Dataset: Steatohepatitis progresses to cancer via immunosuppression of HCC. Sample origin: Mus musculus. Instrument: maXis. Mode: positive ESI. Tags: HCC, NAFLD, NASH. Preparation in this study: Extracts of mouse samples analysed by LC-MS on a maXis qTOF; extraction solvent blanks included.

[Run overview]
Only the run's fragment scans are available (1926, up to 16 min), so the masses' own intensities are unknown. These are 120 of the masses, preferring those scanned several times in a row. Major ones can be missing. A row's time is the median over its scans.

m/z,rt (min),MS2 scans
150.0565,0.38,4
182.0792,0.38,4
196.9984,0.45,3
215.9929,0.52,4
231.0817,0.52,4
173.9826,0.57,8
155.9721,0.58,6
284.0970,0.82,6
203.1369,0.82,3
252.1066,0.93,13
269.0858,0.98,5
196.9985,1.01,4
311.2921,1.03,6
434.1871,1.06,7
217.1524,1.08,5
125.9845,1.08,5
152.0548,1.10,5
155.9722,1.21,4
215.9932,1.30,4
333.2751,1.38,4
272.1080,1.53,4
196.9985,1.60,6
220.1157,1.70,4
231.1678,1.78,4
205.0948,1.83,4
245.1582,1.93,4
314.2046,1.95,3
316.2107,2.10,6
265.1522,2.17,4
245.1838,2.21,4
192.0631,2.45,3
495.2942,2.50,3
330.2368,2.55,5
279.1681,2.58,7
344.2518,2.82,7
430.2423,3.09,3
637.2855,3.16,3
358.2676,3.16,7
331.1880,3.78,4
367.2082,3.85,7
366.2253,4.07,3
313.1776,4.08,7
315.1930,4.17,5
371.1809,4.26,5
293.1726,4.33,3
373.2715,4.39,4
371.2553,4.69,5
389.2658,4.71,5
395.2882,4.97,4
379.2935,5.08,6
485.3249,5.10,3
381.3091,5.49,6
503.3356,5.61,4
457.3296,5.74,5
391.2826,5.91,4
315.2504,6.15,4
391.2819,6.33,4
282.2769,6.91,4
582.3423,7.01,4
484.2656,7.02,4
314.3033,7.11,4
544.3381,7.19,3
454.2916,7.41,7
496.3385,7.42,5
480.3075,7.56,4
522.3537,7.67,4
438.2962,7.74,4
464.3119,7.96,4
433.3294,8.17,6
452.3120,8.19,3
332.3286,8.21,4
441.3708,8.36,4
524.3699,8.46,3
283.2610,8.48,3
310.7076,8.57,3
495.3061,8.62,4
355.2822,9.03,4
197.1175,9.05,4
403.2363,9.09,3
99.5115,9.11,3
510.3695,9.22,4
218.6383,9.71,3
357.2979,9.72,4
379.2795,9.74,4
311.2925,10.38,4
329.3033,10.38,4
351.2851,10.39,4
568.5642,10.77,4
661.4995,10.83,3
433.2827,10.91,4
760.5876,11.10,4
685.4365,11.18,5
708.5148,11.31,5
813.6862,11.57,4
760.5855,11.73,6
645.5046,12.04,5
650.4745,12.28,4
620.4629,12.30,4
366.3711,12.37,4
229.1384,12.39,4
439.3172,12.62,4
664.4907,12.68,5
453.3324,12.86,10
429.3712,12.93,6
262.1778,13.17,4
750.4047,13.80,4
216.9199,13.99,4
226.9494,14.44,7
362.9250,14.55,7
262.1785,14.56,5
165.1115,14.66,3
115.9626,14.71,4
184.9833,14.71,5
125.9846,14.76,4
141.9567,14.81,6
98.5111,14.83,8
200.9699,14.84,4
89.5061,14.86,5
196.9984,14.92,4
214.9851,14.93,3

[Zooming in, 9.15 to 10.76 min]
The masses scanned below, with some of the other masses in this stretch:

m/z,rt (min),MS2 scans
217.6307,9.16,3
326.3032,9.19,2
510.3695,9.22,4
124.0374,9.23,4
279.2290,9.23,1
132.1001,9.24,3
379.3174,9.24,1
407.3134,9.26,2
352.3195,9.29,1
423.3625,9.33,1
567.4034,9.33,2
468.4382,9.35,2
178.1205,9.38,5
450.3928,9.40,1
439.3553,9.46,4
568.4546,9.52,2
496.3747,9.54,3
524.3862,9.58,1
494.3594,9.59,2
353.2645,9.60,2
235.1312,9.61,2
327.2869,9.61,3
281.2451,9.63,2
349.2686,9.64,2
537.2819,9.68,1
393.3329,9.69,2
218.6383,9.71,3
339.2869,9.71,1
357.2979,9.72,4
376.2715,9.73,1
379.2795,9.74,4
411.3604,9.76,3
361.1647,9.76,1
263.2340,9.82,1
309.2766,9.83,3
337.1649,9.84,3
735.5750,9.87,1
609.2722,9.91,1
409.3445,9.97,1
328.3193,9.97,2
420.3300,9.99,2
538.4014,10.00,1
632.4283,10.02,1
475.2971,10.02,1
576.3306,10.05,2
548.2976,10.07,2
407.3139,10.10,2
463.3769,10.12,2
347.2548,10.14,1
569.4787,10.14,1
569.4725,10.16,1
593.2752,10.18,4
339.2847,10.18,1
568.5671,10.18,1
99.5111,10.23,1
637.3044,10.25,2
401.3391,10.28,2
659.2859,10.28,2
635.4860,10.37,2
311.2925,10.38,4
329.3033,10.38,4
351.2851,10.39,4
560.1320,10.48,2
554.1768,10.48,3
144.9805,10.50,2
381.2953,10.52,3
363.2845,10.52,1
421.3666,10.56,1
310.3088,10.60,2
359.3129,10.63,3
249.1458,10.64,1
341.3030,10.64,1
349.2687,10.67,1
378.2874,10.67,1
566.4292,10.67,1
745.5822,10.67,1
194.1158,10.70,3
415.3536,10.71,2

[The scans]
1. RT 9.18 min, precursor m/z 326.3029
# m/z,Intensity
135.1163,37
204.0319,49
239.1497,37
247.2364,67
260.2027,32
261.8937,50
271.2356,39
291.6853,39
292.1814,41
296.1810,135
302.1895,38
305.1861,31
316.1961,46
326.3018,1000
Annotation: Ion formula probably C20H40NO2+. This scan alone may not settle the call.

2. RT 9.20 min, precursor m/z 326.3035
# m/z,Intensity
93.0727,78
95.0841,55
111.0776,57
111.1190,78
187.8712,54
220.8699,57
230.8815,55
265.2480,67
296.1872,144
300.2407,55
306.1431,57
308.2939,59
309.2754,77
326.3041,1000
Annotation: Ion formula probably C20H40NO2+.

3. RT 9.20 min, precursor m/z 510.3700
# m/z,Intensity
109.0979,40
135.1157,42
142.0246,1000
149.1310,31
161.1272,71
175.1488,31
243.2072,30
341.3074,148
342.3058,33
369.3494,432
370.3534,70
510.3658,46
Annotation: [M+H]+ of C29H52NO4P; probably CC(C)CCCC(C)C1CCC2C3CC=C4CC(OP(=O)(O)OCCN)CCC4(C)C3CCC12C or a near isomer. Likely class: Steroids and steroid derivatives.
Assigned peaks:
  510.3658 C29H53NO4P+ (precursor)
  369.3494 C27H45+ (loss of C2H8NO4P)
  142.0246 C2H9NO4P+
  135.1157 C10H15+
Structure candidates for C29H52NO4P [M+H]+, most likely first:
  CC(C)CCCC(C)C1CCC2C3CC=C4CC(OP(=O)(O)OCCN)CCC4(C)C3CCC12C, p=35%
  not listed, p=65%

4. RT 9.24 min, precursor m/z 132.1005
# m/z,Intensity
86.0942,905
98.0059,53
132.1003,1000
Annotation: Ion formula probably C6H14NO2+. This scan alone may not settle the call.

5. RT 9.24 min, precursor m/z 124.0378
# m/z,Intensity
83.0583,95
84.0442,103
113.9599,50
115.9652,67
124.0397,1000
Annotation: The ion is C6H6NO2+. This scan alone may not settle the call.

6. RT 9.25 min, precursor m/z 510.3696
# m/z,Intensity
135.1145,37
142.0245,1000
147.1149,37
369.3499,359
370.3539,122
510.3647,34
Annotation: [M+H]+ of C29H52NO4P; probably CC(C)CCCC(C)C1CCC2C3CC=C4CC(OP(=O)(O)OCCN)CCC4(C)C3CCC12C or a near isomer. Likely class: Steroids and steroid derivatives.
Assigned peaks:
  510.3647 C29H53NO4P+ (precursor)
  369.3499 C27H45+ (loss of C2H8NO4P)
  142.0245 C2H9NO4P+
Structure candidates for C29H52NO4P [M+H]+, most likely first:
  CC(C)CCCC(C)C1CCC2C3CC=C4CC(OP(=O)(O)OCCN)CCC4(C)C3CCC12C, p=36%
  not listed, p=64%

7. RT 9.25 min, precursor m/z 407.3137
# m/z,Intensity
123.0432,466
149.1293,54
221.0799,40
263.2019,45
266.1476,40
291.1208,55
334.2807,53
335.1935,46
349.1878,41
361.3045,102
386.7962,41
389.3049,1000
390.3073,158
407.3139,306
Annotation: The ion is C25H43O4+. This scan alone may not settle the call.
Assigned peaks:
  407.3139 C25H43O4+ (precursor)
  389.3049 C25H41O3+ (loss of H2O)
  263.2019 C17H27O2+ (loss of C8H16O2)
  123.0432 C7H7O2+

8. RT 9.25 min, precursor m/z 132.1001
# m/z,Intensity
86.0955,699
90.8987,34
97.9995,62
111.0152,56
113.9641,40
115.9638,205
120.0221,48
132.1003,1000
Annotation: Losses from the precursor: CH2O2 to 86.0955. By mass alone: 86.0955 C5H12N+. Often a marker: 86.0955 (leucine or isoleucine immonium); isomers are possible.

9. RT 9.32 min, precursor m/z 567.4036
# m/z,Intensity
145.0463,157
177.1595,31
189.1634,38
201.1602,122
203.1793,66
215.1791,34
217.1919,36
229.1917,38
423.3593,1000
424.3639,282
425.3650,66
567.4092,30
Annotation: Ion formula probably C36H55O5+. This scan alone may not settle the call.
Assigned peaks:
  567.4092 C36H55O5+ (precursor)
  423.3593 C30H47O+ (loss of C6H8O4)
  203.1793 C15H23+

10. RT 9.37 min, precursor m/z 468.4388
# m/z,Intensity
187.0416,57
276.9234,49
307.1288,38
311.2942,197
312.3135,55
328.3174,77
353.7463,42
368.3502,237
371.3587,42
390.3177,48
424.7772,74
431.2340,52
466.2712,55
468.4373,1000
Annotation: Ion formula probably C29H58NO3+. This scan alone may not settle the call.

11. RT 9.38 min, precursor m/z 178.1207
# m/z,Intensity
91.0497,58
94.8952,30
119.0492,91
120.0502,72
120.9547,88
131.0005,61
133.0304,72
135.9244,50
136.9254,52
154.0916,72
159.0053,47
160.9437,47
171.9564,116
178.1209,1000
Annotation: The ion is C11H16NO+. This scan alone may not settle the call.

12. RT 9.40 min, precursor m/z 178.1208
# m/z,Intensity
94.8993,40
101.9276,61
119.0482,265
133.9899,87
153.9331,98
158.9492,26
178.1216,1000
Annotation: Ion formula probably C11H16NO+. This scan alone may not settle the call.

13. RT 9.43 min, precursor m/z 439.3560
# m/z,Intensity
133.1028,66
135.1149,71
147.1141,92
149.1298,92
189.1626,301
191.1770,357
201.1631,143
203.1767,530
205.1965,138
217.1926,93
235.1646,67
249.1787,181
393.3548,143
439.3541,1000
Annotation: The ion is C30H47O2+. This scan alone may not settle the call.

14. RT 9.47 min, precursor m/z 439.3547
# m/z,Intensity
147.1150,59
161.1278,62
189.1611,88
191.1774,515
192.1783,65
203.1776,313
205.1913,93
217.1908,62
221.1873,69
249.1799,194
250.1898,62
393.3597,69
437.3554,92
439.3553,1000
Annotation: The ion is C30H47O2+. This scan alone may not settle the call.
Assigned peaks:
  439.3553 C30H47O2+ (precursor)
  203.1776 C15H23+
  191.1774 C14H23+
  147.1150 C11H15+
Structure candidates for C30H48O3 [M+H-H2O]+, most likely first:
  Dulcioic acid, CC1C(C(=O)O)CCC2(C)CCC3(C)C(=CCC4C5(C)CCC(O)C(C)(C)C5CCC43C)C12, p=5%
  Maprounic acid b805169k075, CC1CCC2(C)CCC3(C)C(=CCC4C5(C)CCC(O)C(C)(C)C5CCC43C)C2C1C(=O)O, p=4%
  CC(C)C1CCC2C3=CCC4C5(C)CCC(O)C(C)(C)C5CCC4(C)C3(C)CCC21C(=O)O, p=3%
  not listed, p=88%

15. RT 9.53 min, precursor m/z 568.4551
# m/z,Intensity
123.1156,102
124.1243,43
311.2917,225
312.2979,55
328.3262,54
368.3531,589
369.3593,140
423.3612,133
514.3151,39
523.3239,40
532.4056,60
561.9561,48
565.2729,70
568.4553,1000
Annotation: Ion formula probably C33H62NO6+. This scan alone may not settle the call.
Assigned peaks:
  568.4553 C33H62NO6+ (precursor)
  423.3612 C30H47O+
  368.3531 C23H46NO2+
  311.2917 C20H39O2+
  123.1156 C9H15+

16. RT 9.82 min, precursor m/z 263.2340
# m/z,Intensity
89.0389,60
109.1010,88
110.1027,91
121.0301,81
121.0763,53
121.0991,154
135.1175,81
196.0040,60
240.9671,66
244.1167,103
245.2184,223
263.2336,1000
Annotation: The ion is C18H31O+. This scan alone may not settle the call.

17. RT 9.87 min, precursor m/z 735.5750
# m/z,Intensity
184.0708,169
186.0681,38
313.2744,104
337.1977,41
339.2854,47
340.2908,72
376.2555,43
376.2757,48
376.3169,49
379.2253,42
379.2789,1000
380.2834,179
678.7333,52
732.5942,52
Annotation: Ion formula probably C42H80NaO8+. This scan alone may not settle the call.
Assigned peaks:
  379.2789 C21H40NaO4+
  313.2744 C19H37O3+

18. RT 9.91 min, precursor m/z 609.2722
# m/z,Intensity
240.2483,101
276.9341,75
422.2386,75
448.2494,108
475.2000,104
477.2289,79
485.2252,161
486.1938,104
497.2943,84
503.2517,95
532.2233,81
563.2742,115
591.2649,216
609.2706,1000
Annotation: Ion formula probably C35H37N4O6+. This scan alone may not settle the call.
Assigned peaks:
  609.2706 C35H37N4O6+ (precursor)
  591.2649 C35H35N4O5+ (loss of H2O)
  532.2233 C33H30N3O4+ (loss of C2H7NO2)
  485.2252 C33H29N2O2+ (loss of C2H8N2O4)
  477.2289 C30H29N4O2+ (loss of C5H8O4)

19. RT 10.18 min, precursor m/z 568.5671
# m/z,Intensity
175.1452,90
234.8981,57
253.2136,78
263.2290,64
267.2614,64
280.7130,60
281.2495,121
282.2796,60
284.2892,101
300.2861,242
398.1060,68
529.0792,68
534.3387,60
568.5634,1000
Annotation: Ion formula probably C36H74NO3+. This scan alone may not settle the call.

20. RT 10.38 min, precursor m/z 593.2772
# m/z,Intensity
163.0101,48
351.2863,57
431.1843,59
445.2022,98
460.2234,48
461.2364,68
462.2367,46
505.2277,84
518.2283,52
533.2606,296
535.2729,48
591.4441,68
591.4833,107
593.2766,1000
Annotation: Ion formula probably C35H37N4O5+. This scan alone may not settle the call.

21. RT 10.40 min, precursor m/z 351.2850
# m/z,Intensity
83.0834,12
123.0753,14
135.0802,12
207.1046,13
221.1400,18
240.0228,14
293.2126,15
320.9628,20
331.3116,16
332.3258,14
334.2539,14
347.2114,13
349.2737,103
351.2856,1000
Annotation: The ion is C20H40NaO3+. Another ion of the same compound would help confirm this.

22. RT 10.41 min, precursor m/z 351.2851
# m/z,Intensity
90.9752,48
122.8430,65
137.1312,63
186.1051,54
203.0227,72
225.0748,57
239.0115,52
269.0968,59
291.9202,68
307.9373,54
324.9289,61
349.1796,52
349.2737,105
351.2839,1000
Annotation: The ion is C20H40NaO3+. Another ion of the same compound would help confirm this.

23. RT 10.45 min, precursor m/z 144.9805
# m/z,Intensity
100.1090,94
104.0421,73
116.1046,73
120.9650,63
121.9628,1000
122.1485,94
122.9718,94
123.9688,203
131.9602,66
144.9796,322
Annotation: Reads as inorganic or metal-containing ion.

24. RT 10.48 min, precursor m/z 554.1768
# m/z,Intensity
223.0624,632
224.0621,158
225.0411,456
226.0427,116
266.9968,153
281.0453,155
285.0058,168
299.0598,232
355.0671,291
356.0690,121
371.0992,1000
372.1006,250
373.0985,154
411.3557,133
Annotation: Reads as siloxane background ion.

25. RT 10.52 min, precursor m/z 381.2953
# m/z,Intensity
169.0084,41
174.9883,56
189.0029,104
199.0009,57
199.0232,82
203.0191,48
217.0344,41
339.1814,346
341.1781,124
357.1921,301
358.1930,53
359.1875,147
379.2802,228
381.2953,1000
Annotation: Ion formula probably C21H42NaO4+. This scan alone may not settle the call.

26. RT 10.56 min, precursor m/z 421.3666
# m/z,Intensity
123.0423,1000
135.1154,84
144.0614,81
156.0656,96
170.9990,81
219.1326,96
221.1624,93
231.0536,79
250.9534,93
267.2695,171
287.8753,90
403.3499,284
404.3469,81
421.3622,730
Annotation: Ion formula probably C27H49O3+. This scan alone may not settle the call.
Assigned peaks:
  421.3622 C27H49O3+ (precursor)
  267.2695 C18H35O+ (loss of C9H14O2)
  135.1154 C10H15+
  123.0423 C7H7O2+

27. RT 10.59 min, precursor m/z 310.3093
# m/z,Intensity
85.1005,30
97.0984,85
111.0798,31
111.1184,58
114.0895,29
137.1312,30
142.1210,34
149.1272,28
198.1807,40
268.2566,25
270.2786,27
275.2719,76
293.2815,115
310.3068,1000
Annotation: Likely the lipid FA 20:1 amide (C20H39NO, [M+H]+).

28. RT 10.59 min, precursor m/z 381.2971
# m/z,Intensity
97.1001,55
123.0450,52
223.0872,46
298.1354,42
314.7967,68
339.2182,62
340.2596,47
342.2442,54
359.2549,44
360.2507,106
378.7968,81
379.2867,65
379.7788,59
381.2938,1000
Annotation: Ion formula probably C21H42NaO4+. This scan alone may not settle the call.

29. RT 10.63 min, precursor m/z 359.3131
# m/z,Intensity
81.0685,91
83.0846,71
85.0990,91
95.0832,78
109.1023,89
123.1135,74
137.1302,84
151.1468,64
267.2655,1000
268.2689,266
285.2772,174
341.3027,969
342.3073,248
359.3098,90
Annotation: Likely the lipid MG 18:0 (C21H42O4, [M+H]+).
Assigned peaks:
  341.3027 C21H41O3+ (loss of H2O)
  285.2772 C18H37O2+ (loss of C3H6O2)
  267.2655 C18H35O+ (loss of C3H8O3)
  151.1468 C11H19+
  109.1023 C8H13+
  83.0846 C6H11+
  81.0685 C6H9+

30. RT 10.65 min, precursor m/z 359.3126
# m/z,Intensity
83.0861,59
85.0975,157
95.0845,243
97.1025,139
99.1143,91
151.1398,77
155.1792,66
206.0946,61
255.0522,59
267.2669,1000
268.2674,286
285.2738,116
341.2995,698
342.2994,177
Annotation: The ion is C21H43O4+. This scan alone may not settle the call.

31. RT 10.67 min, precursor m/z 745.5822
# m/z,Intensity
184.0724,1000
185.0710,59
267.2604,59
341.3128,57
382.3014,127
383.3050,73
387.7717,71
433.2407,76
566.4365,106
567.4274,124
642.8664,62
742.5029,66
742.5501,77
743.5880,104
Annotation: C41H82N2O7P+; most likely C41H78NO7P as [M+NH4]+. No structure assigned.
Assigned peaks:
  341.3128 C20H41N2O2+
  184.0724 C5H15NO4P+

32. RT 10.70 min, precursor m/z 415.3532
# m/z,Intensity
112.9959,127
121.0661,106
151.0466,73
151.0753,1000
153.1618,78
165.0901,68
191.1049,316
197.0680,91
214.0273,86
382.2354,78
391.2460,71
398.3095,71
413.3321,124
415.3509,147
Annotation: Ion formula probably C28H47O2+. This scan alone may not settle the call.
Assigned peaks:
  191.1049 C12H15O2+
  165.0901 C10H13O2+
  151.0753 C9H11O2+
  121.0661 C8H9O+
Structure candidates for C28H46O2 [M+H]+, most likely first:
  CC(=CCCC1(C)CCc2cc(O)c(C)c(C)c2O1)CCCC(C)CCCC(C)C, p=11%
  CC(=CCCC(C)CCCC1(C)CCc2cc(O)c(C)c(C)c2O1)CCCC(C)C, p=9%
  CC(C)=CCCC(C)CCCC(C)CCCC1(C)CCc2cc(O)c(C)c(C)c2O1, p=8%
  CC(C)=CCCC(C)CCCC(C)CCCC1(C)CCc2c(C)c(O)cc(C)c2O1, p=7%
  CC(=CCCC(C)CCCC1(C)CCc2c(C)c(O)cc(C)c2O1)CCCC(C)C, p=4%
  not listed, p=61%

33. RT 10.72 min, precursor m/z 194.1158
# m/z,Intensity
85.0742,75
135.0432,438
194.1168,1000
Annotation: The ion is C11H16NO2+. This scan alone may not settle the call.
Assigned peaks:
  194.1168 C11H16NO2+ (precursor)
  135.0432 C8H7O2+ (loss of C3H9N)

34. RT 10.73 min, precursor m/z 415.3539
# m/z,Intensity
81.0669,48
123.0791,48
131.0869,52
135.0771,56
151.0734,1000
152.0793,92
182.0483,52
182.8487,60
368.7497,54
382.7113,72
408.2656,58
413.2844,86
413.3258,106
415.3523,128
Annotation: Ion formula probably C28H47O2+. This scan alone may not settle the call. Some main peaks are unassigned, so the spectrum may be mixed.

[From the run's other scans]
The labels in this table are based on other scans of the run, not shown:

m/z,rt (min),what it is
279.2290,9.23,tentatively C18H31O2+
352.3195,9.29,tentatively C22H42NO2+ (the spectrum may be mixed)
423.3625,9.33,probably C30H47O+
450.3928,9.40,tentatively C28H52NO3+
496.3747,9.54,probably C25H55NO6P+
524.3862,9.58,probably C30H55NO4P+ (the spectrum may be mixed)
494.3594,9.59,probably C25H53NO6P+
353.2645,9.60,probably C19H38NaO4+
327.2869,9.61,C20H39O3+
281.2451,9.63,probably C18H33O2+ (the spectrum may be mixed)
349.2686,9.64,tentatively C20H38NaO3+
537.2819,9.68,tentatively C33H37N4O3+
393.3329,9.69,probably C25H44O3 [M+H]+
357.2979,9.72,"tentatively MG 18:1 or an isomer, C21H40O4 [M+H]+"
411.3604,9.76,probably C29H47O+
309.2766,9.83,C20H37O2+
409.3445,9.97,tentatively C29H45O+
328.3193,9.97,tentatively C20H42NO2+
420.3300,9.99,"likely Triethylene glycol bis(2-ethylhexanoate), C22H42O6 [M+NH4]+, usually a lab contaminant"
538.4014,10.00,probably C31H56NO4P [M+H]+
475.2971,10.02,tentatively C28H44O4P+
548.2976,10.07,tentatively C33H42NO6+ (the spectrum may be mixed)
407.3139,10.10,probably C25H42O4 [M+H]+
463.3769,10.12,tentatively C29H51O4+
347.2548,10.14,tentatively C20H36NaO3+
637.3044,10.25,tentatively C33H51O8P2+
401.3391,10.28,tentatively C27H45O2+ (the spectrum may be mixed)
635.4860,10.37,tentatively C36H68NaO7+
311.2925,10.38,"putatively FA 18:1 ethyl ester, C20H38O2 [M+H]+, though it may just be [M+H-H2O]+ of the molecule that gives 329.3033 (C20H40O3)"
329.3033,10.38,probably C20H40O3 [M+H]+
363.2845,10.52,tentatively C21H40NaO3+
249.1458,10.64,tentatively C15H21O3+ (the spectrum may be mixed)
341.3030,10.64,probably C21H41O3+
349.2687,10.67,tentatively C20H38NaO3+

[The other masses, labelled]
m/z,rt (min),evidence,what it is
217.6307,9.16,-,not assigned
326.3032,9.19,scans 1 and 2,tentatively C20H40NO2+
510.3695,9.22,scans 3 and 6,"likely CC(C)CCCC(C)C1CCC2C3CC=C4CC(OP(=O)(O)OCCN)CCC4(C)C3CCC12C or an isomer, C29H52NO4P [M+H]+"
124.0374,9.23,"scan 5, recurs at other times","probably C6H6NO2+ (perhaps background, or a peak's tail)"
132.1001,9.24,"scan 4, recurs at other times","tentatively C6H14NO2+ (perhaps background, or a peak's tail)"
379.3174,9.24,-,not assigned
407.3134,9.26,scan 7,probably C25H43O4+
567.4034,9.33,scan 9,tentatively C36H55O5+
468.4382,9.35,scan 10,tentatively C29H58NO3+
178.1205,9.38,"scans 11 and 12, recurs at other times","probably C11H16NO+ (perhaps background, or a peak's tail)"
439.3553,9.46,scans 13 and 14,probably C30H47O2+
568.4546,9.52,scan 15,tentatively C33H62NO6+
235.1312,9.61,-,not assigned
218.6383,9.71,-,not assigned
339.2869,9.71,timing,probably [M+H-H2O]+ of the molecule that gives 357.2979 (tentatively MG 18:1 or an isomer)
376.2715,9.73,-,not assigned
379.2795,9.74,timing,probably [M+Na]+ of the molecule that gives 357.2979 (tentatively MG 18:1 or an isomer)
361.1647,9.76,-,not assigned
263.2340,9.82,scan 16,probably C18H31O+
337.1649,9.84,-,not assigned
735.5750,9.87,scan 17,tentatively C42H80NaO8+
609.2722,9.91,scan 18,tentatively C35H37N4O6+
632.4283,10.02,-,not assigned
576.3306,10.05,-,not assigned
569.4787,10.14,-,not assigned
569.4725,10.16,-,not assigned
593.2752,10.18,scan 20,tentatively C35H37N4O5+
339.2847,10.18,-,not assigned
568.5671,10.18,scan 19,tentatively C36H74NO3+
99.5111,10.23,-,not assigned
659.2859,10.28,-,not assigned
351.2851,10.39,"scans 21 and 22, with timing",probably [M+Na]+ of the molecule that gives 329.3033 (C20H40O3)
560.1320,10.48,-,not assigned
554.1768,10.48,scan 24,probably a siloxane background ion
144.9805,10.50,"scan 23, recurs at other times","probably an inorganic or metal-containing ion (perhaps background, or a peak's tail)"
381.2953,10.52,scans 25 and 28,tentatively C21H42NaO4+
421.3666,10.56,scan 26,tentatively C27H49O3+
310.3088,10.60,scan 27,"likely FA 20:1 amide, C20H39NO [M+H]+"
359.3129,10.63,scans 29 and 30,"likely MG 18:0, C21H42O4 [M+H]+"
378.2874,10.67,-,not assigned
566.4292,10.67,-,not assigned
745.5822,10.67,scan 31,probably C41H78NO7P [M+NH4]+
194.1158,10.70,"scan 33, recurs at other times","probably C11H16NO2+ (perhaps background, or a peak's tail)"
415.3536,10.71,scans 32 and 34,tentatively C28H47O2+

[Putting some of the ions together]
- At 9.72 min, 3 masses probably come from one molecule, tentatively MG 18:1 or an isomer (C21H40O4): 357.2979 [M+H]+, 379.2795 [M+Na]+ and 339.2869 [M+H-H2O]+.
- At 10.38 min, 2 masses probably come from one molecule, C20H40O3: 329.3033 [M+H]+ and 351.2851 [M+Na]+.